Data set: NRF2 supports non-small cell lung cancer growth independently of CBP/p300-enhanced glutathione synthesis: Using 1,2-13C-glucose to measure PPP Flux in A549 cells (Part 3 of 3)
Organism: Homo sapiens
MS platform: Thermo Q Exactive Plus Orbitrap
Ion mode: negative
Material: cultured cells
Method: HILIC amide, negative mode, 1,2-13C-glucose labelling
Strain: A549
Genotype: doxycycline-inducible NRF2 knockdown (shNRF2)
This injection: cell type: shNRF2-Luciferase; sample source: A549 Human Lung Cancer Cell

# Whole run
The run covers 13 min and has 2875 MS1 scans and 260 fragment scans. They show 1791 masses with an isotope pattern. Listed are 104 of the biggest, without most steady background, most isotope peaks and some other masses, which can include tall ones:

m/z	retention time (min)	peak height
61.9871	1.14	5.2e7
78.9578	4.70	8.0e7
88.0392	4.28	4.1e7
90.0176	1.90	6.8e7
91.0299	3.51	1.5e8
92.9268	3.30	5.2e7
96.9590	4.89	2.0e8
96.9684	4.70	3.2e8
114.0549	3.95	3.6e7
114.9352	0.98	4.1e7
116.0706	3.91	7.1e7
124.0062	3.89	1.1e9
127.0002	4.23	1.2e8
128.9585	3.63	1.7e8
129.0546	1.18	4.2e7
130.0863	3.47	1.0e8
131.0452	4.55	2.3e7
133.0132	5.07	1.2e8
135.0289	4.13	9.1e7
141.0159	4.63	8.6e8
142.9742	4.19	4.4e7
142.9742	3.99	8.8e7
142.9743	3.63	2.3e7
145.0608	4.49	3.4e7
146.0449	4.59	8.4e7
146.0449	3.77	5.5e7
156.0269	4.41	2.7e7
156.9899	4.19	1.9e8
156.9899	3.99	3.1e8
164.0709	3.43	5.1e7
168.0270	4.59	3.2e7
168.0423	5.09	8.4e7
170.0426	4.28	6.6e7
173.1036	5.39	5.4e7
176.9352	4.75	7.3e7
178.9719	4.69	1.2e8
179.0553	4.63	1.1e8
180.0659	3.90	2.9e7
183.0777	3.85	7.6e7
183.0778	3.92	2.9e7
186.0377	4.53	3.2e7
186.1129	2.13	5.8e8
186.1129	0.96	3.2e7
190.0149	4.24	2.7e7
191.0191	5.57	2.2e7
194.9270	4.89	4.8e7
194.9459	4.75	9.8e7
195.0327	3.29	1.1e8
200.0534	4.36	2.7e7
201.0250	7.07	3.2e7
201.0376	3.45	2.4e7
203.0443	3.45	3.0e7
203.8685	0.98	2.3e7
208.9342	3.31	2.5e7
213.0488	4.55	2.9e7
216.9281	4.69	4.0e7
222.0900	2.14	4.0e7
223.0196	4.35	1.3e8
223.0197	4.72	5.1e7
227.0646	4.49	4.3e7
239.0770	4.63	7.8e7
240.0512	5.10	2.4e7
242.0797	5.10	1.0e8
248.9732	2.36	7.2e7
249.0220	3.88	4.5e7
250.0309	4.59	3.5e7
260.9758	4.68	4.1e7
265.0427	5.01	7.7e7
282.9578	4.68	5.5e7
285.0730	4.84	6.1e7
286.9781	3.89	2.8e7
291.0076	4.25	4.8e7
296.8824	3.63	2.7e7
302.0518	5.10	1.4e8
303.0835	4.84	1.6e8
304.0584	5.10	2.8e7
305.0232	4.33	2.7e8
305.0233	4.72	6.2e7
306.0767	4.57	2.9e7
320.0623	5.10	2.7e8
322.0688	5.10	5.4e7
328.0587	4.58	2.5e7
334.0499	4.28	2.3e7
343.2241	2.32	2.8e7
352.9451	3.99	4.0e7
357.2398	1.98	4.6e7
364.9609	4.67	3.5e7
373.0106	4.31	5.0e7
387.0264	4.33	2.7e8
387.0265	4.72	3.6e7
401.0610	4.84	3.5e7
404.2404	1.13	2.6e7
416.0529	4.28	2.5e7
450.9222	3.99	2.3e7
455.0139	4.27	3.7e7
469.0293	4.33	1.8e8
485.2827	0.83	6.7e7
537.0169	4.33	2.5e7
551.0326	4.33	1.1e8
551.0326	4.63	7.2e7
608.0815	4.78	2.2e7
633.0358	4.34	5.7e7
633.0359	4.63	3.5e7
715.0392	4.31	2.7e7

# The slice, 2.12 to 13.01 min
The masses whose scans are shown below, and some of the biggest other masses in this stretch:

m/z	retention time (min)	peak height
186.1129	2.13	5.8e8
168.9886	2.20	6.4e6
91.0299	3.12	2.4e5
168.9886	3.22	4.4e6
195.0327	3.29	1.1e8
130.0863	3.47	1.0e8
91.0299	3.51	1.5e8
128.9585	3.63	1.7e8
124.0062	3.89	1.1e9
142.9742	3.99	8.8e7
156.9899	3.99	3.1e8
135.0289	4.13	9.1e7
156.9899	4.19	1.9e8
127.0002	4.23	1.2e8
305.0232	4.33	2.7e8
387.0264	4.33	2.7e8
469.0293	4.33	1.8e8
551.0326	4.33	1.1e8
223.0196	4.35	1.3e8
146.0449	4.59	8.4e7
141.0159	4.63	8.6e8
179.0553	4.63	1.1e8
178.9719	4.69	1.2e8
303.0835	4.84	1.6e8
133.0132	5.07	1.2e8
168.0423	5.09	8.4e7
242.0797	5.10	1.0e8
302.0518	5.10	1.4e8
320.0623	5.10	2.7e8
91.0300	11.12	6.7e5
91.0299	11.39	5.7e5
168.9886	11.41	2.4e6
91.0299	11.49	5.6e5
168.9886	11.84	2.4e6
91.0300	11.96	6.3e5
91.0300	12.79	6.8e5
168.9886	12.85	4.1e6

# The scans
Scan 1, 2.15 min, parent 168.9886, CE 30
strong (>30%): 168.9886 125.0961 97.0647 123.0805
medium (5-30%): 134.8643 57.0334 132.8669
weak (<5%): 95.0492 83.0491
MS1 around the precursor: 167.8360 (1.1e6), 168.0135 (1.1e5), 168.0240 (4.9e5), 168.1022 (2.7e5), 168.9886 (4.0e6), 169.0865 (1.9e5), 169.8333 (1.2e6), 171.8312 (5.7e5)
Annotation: Reads as inorganic or metal-containing ion. This scan alone may not settle the call. Confidence 0.78.

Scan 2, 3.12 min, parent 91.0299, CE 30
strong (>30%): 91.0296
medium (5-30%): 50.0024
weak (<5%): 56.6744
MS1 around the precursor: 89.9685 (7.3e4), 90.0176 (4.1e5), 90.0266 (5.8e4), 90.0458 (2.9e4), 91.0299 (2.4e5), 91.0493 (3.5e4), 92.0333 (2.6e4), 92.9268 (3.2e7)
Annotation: Ion C5H3N2-, likely [M-H]- of C5H4N2; structure open. This scan alone may not settle the call. Confidence 0.82.
Structure candidates for C5H4N2 [M-H]-, most likely first: 0.11 Pyrrole-2-carbonitrile, N#Cc1ccc[nH]1 | 0.03 1H-pyrrole-3-carbonitrile, N#Cc1cc[nH]c1 | 0.86 something else
Assigned peaks: 91.0296 = precursor | 50.0024 = C3N- loss of C2H3N

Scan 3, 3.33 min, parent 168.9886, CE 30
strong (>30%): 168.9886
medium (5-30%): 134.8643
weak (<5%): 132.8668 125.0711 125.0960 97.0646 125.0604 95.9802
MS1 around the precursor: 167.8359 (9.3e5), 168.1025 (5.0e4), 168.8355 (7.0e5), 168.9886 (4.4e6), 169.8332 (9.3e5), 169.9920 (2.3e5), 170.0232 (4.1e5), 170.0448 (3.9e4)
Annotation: Reads as inorganic or metal-containing ion. Confidence 0.80.

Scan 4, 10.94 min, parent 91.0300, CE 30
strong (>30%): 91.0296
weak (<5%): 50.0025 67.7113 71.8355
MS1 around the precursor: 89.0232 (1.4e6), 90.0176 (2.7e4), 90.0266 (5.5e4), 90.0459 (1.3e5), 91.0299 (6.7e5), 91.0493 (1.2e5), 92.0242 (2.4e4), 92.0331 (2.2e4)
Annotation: Ion C5H3N2-, likely [M-H]- of C5H4N2; structure open. This scan alone may not settle the call. Confidence 0.88.
Structure candidates for C5H4N2 [M-H]-, most likely first: 0.21 Pyrrole-2-carbonitrile, N#Cc1ccc[nH]1 | 0.09 1H-pyrrole-3-carbonitrile, N#Cc1cc[nH]c1 | 0.70 something else
Assigned peaks: 91.0296 = precursor | 50.0025 = C3N- loss of C2H3N

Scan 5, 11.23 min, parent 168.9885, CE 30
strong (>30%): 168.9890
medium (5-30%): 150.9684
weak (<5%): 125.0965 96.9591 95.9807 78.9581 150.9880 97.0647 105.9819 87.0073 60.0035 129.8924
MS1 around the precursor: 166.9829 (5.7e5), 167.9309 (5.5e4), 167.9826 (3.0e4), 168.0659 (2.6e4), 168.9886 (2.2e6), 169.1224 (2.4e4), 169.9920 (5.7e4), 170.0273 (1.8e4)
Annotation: Reads as inorganic or metal-containing ion. This scan alone may not settle the call. Confidence 0.78.

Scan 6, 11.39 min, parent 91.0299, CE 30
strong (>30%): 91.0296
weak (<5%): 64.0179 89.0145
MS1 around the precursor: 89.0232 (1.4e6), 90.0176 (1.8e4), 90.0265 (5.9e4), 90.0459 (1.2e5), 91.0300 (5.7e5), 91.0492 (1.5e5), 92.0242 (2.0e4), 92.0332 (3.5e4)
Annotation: Ion C5H3N2-, likely [M-H]- of C5H4N2; structure open. Confidence 0.88.
Assigned peaks: 91.0296 = precursor | 64.0179 = C4H2N- loss of HCN

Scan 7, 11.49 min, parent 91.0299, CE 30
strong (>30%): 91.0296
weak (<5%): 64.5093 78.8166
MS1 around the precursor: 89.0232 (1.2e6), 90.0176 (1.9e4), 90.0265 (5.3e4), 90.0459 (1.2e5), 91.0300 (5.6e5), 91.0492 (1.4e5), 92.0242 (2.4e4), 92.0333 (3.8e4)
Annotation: Ion formula probably C5H3N2-. This scan alone may not settle the call.

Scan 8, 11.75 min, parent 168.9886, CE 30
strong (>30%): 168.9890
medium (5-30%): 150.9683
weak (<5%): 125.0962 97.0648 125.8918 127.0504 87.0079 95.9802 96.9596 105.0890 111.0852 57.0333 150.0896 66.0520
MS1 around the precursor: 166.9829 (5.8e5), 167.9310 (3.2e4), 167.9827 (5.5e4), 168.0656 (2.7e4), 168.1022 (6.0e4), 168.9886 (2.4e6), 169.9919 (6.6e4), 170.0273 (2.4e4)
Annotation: Reads as inorganic or metal-containing ion. This scan alone may not settle the call. Confidence 0.78.

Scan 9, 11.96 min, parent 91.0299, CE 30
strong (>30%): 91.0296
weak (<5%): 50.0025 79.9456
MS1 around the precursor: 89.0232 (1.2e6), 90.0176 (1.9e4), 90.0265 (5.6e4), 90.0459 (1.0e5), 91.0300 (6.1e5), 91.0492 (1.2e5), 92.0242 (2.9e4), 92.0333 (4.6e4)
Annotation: Ion C5H3N2-, likely [M-H]- of C5H4N2; structure open. This scan alone may not settle the call. Confidence 0.92.
Structure candidates for C5H4N2 [M-H]-, most likely first: 0.31 Pyrrole-2-carbonitrile, N#Cc1ccc[nH]1 | 0.05 1H-pyrrole-3-carbonitrile, N#Cc1cc[nH]c1 | 0.03 pent-2-enedinitrile, N#CC=CCC#N | 0.61 something else
Assigned peaks: 91.0296 = precursor | 50.0025 = C3N- loss of C2H3N

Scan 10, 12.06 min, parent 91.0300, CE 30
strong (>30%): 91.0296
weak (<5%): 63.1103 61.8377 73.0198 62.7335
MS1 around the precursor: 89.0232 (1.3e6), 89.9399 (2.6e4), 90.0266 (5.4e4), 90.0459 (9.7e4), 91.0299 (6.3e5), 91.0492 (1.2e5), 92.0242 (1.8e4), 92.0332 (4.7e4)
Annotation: Ion formula C5H3N2-; adduct and structure open. This scan alone may not settle the call.

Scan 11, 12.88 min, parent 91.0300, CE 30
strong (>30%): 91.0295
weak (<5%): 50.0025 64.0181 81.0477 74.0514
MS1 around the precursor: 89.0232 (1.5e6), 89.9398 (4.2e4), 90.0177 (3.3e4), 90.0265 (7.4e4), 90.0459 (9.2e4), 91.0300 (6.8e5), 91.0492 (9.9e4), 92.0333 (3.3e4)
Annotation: Ion C5H3N2-, likely [M-H]- of C5H4N2; structure open. This scan alone may not settle the call. Confidence 0.92.
Structure candidates for C5H4N2 [M-H]-, most likely first: 0.31 Pyrrole-2-carbonitrile, N#Cc1ccc[nH]1 | 0.05 1H-pyrrole-3-carbonitrile, N#Cc1cc[nH]c1 | 0.03 pent-2-enedinitrile, N#CC=CCC#N | 0.61 something else
Assigned peaks: 91.0295 = precursor | 64.0181 = C4H2N- loss of HCN | 50.0025 = C3N- loss of C2H3N

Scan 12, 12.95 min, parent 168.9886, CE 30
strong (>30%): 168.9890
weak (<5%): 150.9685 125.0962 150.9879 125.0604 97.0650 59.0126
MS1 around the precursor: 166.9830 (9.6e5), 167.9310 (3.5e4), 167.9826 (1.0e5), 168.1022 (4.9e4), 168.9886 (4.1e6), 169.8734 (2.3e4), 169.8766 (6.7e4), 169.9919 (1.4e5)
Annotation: Reads as inorganic or metal-containing ion. Confidence 0.80.

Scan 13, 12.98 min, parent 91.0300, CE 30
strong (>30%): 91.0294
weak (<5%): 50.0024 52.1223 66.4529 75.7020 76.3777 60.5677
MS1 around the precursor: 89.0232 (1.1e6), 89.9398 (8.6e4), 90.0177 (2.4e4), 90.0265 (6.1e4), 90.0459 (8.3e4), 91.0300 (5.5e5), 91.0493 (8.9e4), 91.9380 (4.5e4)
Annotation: Ion formula C5H3N2-; adduct and structure open. This scan alone may not settle the call.

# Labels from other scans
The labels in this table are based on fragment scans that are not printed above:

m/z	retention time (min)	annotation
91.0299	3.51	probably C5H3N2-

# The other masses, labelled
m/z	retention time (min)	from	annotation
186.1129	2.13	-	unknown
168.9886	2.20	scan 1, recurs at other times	probably an inorganic or metal-containing ion (perhaps background, or a peak's tail)
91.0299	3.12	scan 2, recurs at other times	probably C5H4N2 [M-H]- (perhaps background, or a peak's tail)
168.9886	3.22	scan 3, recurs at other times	probably an inorganic or metal-containing ion (perhaps background, or a peak's tail)
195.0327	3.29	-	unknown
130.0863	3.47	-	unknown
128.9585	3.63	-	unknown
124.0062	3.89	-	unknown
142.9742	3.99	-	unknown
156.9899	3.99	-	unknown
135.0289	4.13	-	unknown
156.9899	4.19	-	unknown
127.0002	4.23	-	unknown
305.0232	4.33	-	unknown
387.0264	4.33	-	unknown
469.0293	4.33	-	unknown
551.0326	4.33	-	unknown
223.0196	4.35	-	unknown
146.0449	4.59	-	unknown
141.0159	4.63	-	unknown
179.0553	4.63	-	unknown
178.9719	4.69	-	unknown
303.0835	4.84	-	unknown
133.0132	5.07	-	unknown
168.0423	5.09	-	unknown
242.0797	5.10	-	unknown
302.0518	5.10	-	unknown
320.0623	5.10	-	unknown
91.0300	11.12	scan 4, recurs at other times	probably C5H4N2 [M-H]- (perhaps background, or a peak's tail)
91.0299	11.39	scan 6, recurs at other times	probably C5H4N2 [M-H]- (perhaps background, or a peak's tail)
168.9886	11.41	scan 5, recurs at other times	probably an inorganic or metal-containing ion (perhaps background, or a peak's tail)
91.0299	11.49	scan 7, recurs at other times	tentatively C5H3N2- (perhaps background, or a peak's tail)
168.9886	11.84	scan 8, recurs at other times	probably an inorganic or metal-containing ion (perhaps background, or a peak's tail)
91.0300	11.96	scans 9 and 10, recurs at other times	probably C5H4N2 [M-H]- (perhaps background, or a peak's tail)
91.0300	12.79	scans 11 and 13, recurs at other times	probably C5H4N2 [M-H]- (perhaps background, or a peak's tail)
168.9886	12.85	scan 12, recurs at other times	probably an inorganic or metal-containing ion (perhaps background, or a peak's tail)